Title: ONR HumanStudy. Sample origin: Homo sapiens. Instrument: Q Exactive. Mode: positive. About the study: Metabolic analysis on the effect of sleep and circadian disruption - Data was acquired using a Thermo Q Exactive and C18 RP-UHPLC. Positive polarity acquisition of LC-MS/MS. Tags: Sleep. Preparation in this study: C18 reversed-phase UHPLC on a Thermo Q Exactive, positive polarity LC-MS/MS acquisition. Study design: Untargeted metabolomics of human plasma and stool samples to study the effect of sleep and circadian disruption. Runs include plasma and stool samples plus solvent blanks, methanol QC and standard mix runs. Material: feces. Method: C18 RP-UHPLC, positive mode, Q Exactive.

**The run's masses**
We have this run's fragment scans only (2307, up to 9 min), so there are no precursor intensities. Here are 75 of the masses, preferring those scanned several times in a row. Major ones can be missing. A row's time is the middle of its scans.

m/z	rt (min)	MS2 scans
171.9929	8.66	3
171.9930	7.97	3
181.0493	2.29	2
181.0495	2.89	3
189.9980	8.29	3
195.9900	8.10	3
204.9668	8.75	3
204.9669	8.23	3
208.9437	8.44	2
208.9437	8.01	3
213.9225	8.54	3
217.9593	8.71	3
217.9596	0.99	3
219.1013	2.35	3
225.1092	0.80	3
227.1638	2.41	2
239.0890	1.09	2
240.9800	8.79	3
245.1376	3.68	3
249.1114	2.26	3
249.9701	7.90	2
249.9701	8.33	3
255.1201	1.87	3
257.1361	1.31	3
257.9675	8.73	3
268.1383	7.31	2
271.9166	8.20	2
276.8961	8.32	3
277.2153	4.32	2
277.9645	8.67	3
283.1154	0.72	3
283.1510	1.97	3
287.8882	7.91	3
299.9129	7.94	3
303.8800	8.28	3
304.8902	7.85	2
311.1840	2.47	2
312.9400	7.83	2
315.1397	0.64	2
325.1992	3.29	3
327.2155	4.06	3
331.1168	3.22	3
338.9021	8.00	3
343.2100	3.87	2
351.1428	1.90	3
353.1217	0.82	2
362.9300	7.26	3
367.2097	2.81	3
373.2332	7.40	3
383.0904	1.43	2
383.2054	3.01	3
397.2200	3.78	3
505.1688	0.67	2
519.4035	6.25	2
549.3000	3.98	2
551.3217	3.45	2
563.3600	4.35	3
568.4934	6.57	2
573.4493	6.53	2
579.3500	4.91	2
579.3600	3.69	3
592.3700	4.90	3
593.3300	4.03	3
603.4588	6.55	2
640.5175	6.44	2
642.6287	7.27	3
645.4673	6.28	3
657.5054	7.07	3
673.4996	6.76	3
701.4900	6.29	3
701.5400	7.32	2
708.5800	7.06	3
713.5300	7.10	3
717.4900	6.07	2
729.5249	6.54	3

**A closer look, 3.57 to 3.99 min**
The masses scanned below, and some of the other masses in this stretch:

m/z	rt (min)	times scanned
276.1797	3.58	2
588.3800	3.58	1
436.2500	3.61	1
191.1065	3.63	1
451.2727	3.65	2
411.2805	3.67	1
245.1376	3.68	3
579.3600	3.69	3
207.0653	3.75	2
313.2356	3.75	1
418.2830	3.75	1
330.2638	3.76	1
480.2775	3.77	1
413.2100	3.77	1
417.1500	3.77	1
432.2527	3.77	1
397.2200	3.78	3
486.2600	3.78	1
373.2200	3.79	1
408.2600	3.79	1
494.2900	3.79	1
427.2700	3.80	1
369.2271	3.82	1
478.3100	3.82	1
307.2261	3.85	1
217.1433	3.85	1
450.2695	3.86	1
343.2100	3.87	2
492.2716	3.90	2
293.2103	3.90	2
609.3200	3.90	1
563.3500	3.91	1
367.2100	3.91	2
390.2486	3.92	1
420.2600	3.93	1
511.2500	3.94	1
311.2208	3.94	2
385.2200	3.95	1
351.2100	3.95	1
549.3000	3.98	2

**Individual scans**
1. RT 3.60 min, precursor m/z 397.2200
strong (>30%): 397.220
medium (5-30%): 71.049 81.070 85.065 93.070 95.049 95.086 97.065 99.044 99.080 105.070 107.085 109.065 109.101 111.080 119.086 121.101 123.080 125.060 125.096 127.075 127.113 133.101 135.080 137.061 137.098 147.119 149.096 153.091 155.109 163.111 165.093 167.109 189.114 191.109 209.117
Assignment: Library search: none. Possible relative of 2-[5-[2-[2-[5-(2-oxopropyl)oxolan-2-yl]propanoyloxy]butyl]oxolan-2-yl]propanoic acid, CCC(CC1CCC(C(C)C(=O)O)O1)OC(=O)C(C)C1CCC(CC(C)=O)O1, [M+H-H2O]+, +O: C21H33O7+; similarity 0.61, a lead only. Tentative formulas, best first: C21H33O7+, score 0.33. By mass alone: 133.101 C10H13+, 119.086 C9H11+, 109.101 C8H13+, 107.085 C8H11+, 105.070 C8H9+, 95.086 C7H11+, 93.070 C7H9+, 81.070 C6H9+.

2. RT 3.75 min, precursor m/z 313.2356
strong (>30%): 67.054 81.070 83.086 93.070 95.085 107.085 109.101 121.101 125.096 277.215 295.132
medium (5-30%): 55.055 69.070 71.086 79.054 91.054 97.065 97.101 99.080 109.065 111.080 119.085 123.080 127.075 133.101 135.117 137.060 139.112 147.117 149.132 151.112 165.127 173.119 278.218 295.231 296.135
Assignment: Ion formula C18H33O4+; adduct and structure open. Confidence 1.00.
Peaks:
55.055: C4H7+
67.054: C5H7+
69.070: C5H9+
71.086: C5H11+
79.054: C6H7+
81.070: C6H9+
83.086: C6H11+
91.054: C7H7+
93.070: C7H9+
95.085: C7H11+
97.065: C6H9O+
97.101: C7H13+
99.080: C6H11O+
107.085: C8H11+
109.065: C7H9O+
109.101: C8H13+
111.080: C7H11O+
119.085: C9H11+
127.075: C7H11O2+
133.101: C10H13+
135.117: C10H15+
137.060: C8H9O2+
139.112: C9H15O+
147.117: C11H15+
149.132: C11H17+
151.112: C10H15O+
165.127: C11H17O+
277.215: C18H29O2+ loss of 2 H2O

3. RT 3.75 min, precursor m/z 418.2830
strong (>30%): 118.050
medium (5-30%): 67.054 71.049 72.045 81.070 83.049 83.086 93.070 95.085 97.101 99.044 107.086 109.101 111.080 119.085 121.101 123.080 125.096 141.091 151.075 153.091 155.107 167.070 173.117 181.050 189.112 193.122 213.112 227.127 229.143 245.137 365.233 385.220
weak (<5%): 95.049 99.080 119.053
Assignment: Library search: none. Formula: undetermined. By mass alone: 119.085 C9H11+, 118.050 C4H8NO3+, 109.101 C8H13+, 107.086 C8H11+, 97.101 C7H13+, 95.085 C7H11+, 93.070 C7H9+, 83.086 C6H11+, 81.070 C6H9+, 72.045 C3H6NO+, 67.054 C5H7+.

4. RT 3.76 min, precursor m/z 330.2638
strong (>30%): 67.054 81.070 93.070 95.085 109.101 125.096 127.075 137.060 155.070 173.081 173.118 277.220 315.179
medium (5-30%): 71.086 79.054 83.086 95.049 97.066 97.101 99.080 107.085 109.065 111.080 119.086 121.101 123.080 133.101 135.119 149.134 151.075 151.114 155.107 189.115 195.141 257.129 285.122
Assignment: Ion C18H36NO4+, likely [M+NH4]+ of C18H32O4; structure open. Confidence 0.74.
Peaks:
67.054: C5H7+
71.086: C5H11+
79.054: C6H7+
81.070: C6H9+
83.086: C6H11+
93.070: C7H9+
95.049: C6H7O+
95.085: C7H11+
97.066: C6H9O+
97.101: C7H13+
99.080: C6H11O+
107.085: C8H11+
109.065: C7H9O+
109.101: C8H13+
111.080: C7H11O+
119.086: C9H11+
127.075: C7H11O2+
133.101: C10H13+
137.060: C8H9O2+
151.075: C9H11O2+
155.070: C8H11O3+
155.107: C9H15O2+
173.081: C8H13O4+
173.118: C9H17O3+

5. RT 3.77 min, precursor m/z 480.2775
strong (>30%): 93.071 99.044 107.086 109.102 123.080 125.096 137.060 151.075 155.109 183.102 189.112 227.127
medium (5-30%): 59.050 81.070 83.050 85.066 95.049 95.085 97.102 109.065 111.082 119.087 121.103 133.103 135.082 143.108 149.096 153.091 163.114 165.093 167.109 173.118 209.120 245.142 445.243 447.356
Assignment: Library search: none. Tentative formulas, best first: C26H42NO5S+, score 0.58; C22H42NO10+, score 0.15. If C26H42NO5S+: fragments: 445.243 C26H37O4S+, 227.127 C12H19O4+, 209.120 C9H21O3S+, 189.112 C9H17O4+, 183.102 C10H15O3+, 173.118 C9H17O3+, 165.093 C7H17O2S+, 163.114 C8H19OS+, 153.091 C9H13O2+, 151.075 C9H11O2+, 137.060 C8H9O2+, 111.082 C7H11O+, 109.102 C8H13+, 109.065 C7H9O+, 107.086 C8H11+, 99.044 C5H7O2+, 97.102 C7H13+, 95.085 C7H11+, 95.049 C6H7O+, 93.071 C7H9+, 85.066 C5H9O+, 83.050 C5H7O+, 81.070 C6H9+, 59.050 C3H7O+. Losses from the precursor: H2O + NH3 to 445.243.

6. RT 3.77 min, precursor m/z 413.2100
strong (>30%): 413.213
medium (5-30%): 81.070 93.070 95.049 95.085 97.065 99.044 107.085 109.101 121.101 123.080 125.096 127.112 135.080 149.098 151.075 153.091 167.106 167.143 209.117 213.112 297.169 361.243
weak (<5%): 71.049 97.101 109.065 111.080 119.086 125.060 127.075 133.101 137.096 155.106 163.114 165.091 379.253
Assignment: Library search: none. Tentative formulas, best first: C20H33N2O5S+, score 0.17. By mass alone: 133.101 C10H13+, 119.086 C9H11+, 109.101 C8H13+, 107.085 C8H11+, 97.101 C7H13+, 95.085 C7H11+, 93.070 C7H9+, 81.070 C6H9+.

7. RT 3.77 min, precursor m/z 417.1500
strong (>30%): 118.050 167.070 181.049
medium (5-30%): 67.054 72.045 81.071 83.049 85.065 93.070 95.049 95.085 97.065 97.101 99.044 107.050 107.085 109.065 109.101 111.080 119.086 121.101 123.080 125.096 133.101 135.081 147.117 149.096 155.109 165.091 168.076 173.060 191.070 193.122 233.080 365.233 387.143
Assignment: Tentative composition C22H25O8+. A better scan would help confirm this. Confidence 0.77.
Peaks:
67.054: C5H7+
81.071: C6H9+
83.049: C5H7O+
85.065: C5H9O+
93.070: C7H9+
95.049: C6H7O+
95.085: C7H11+
97.065: C6H9O+
97.101: C7H13+
99.044: C5H7O2+
107.050: C7H7O+
107.085: C8H11+
109.065: C7H9O+
109.101: C8H13+
111.080: C7H11O+
119.086: C9H11+
133.101: C10H13+
135.081: C9H11O+
147.117: C11H15+
165.091: C10H13O2+
167.070: C9H11O3+
173.060: C11H9O2+
181.049: C9H9O4+
191.070: C11H11O3+
193.122: C12H17O2+
233.080: C13H13O4+
387.143: C21H23O7+ loss of CH2O
Possible structures (probability):
COc1cc(C2OCC3C(c4cc(OC)c5c(c4)OCO5)OCC23)cc(OC)c1O as [M+H]+, p=5%
COc1cc(C2OCC3C(c4cc(OC)c(O)c(OC)c4)OCC23)cc(C=O)c1O as [M+H]+, p=3%
Ciwujiatone, COc1cc(C(=O)C2COC(c3cc(OC)c(O)c(OC)c3)C2CO)cc(OC)c1O as [M+H-H2O]+, p=3%
1-Acetoxypinoresinol, COc1cc(C2OCC3(OC(C)=O)C(c4ccc(O)c(OC)c4)OCC23)ccc1O as [M+H]+, p=3%
other, p=86%

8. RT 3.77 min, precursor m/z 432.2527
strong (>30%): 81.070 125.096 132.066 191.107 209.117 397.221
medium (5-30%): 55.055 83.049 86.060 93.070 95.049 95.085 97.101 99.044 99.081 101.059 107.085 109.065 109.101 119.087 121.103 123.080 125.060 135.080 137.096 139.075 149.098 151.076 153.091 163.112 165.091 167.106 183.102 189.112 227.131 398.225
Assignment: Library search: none. Formula: undetermined. By mass alone: 132.066 C5H10NO3+, 109.101 C8H13+, 107.085 C8H11+, 99.081 C6H11O+, 97.101 C7H13+, 95.085 C7H11+, 93.070 C7H9+, 86.060 C4H8NO+, 81.070 C6H9+, 55.055 C4H7+.

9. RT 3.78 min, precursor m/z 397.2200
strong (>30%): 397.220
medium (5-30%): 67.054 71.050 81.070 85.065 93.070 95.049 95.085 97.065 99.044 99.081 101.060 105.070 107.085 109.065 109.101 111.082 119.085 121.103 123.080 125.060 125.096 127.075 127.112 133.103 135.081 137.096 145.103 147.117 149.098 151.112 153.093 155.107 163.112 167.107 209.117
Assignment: Tentative composition C19H34NaO7+. Another ion of the same compound would help confirm this. Confidence 0.75.
Peaks:
67.054: C5H7+
71.050: C4H7O+
81.070: C6H9+
85.065: C5H9O+
93.070: C7H9+
95.049: C6H7O+
95.085: C7H11+
97.065: C6H9O+
99.044: C5H7O2+
99.081: C6H11O+
101.060: C5H9O2+
105.070: C8H9+
107.085: C8H11+
109.065: C7H9O+
109.101: C8H13+
111.082: C7H11O+
119.085: C9H11+
125.060: C7H9O2+
127.075: C7H11O2+
127.112: C8H15O+
135.081: C9H11O+
137.096: C9H13O+
147.117: C11H15+
151.112: C10H15O+
155.107: C9H15O2+
163.112: C11H15O+
167.107: C10H15O2+
209.117: C12H17O3+
397.220: precursor

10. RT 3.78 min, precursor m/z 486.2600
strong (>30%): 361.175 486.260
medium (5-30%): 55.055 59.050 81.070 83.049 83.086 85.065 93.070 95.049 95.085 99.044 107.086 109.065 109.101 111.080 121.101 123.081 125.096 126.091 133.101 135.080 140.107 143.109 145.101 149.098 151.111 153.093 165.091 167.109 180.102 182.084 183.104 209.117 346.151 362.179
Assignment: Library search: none. Formula: undetermined. By mass alone: 145.101 C11H13+, 133.101 C10H13+, 109.101 C8H13+, 107.086 C8H11+, 95.085 C7H11+, 93.070 C7H9+, 83.086 C6H11+, 81.070 C6H9+, 59.050 C3H7O+, 55.055 C4H7+.

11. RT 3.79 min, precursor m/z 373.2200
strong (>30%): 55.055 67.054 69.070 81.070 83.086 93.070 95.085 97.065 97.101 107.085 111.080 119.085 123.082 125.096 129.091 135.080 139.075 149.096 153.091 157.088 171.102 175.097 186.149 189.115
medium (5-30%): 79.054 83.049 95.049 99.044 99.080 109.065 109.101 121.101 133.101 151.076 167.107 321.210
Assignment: Ion C19H33O7+, likely [M+H]+ of C19H32O7; structure open. Confidence 0.79.
Peaks:
55.055: C4H7+
67.054: C5H7+
69.070: C5H9+
79.054: C6H7+
81.070: C6H9+
83.049: C5H7O+
83.086: C6H11+
93.070: C7H9+
95.049: C6H7O+
95.085: C7H11+
97.065: C6H9O+
97.101: C7H13+
99.044: C5H7O2+
99.080: C6H11O+
107.085: C8H11+
109.065: C7H9O+
109.101: C8H13+
111.080: C7H11O+
119.085: C9H11+
129.091: C7H13O2+
133.101: C10H13+
135.080: C9H11O+
139.075: C8H11O2+
151.076: C9H11O2+
153.091: C9H13O2+
167.107: C10H15O2+
171.102: C9H15O3+
175.097: C8H15O4+

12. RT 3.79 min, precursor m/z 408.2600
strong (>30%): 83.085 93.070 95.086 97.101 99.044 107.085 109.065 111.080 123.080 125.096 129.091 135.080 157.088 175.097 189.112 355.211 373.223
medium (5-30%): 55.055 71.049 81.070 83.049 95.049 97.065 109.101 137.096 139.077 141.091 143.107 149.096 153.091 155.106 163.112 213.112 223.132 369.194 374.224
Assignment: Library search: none. Tentative formulas, best first: C19H38NO8+, score 0.34. Losses from the precursor: H2O + NH3 to 373.223. By mass alone: 109.101 C8H13+, 107.085 C8H11+, 97.101 C7H13+, 95.086 C7H11+, 93.070 C7H9+, 83.085 C6H11+, 81.070 C6H9+, 55.055 C4H7+.

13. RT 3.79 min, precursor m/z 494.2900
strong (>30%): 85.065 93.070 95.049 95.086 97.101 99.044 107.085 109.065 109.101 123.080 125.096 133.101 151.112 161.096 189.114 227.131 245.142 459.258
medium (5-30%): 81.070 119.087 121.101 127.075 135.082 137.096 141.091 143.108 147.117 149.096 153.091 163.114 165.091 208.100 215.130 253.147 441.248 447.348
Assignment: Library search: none. Tentative formulas, best first: C30H40NO5+, score 0.45; C27H44NO5S+, score 0.21. By mass alone: 147.117 C11H15+, 133.101 C10H13+, 109.101 C8H13+, 107.085 C8H11+, 97.101 C7H13+, 95.086 C7H11+, 93.070 C7H9+, 81.070 C6H9+.

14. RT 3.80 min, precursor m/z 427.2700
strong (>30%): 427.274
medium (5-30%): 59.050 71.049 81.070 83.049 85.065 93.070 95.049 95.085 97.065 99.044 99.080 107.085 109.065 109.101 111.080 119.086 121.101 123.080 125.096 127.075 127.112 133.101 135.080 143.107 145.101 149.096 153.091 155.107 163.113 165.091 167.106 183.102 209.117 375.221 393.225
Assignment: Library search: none. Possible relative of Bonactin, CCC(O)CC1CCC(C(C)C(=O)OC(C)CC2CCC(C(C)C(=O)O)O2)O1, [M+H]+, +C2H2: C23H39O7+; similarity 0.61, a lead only. Tentative formulas, best first: C23H39O7+, score 0.27. By mass alone: 145.101 C11H13+, 133.101 C10H13+, 119.086 C9H11+, 109.101 C8H13+, 107.085 C8H11+, 95.085 C7H11+, 93.070 C7H9+, 81.070 C6H9+, 59.050 C3H7O+.

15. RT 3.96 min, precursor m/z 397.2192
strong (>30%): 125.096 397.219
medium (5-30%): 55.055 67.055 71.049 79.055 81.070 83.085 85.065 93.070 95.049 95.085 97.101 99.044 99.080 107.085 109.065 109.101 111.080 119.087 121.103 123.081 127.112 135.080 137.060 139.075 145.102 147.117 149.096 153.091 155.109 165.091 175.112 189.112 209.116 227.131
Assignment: Tentative composition C19H34NaO7+. This spectrum alone may not be enough to confirm it. Confidence 0.68.
Peaks:
55.055: C4H7+
67.055: C5H7+
71.049: C4H7O+
79.055: C6H7+
81.070: C6H9+
83.085: C6H11+
85.065: C5H9O+
93.070: C7H9+
95.049: C6H7O+
95.085: C7H11+
97.101: C7H13+
99.044: C5H7O2+
99.080: C6H11O+
107.085: C8H11+
109.065: C7H9O+
109.101: C8H13+
111.080: C7H11O+
127.112: C8H15O+
135.080: C9H11O+
137.060: C8H9O2+
139.075: C8H11O2+
145.102: C11H13+
147.117: C11H15+
153.091: C9H13O2+
165.091: C10H13O2+
175.112: C12H15O+
189.112: C9H17O4+
397.219: precursor

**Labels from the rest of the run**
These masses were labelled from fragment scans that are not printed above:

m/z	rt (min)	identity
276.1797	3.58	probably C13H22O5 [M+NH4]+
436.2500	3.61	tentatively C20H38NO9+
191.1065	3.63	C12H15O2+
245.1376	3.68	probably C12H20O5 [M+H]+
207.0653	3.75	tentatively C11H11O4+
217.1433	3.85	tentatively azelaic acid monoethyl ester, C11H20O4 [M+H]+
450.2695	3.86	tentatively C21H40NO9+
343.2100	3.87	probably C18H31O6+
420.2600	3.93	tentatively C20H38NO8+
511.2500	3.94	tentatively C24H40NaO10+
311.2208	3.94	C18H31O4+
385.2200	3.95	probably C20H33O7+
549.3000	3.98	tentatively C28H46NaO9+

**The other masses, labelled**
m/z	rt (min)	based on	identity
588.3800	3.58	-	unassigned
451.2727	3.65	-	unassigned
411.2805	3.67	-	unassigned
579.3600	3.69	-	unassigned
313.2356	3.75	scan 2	C18H33O4+
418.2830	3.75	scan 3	unassigned
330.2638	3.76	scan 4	probably C18H32O4 [M+NH4]+
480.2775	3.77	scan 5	unassigned
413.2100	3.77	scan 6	unassigned
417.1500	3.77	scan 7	tentatively C22H25O8+
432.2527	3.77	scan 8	unassigned
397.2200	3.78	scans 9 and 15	tentatively C19H34NaO7+
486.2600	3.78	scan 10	unassigned
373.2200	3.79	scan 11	probably C19H32O7 [M+H]+
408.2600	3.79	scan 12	unassigned
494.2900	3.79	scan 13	unassigned
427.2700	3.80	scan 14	unassigned
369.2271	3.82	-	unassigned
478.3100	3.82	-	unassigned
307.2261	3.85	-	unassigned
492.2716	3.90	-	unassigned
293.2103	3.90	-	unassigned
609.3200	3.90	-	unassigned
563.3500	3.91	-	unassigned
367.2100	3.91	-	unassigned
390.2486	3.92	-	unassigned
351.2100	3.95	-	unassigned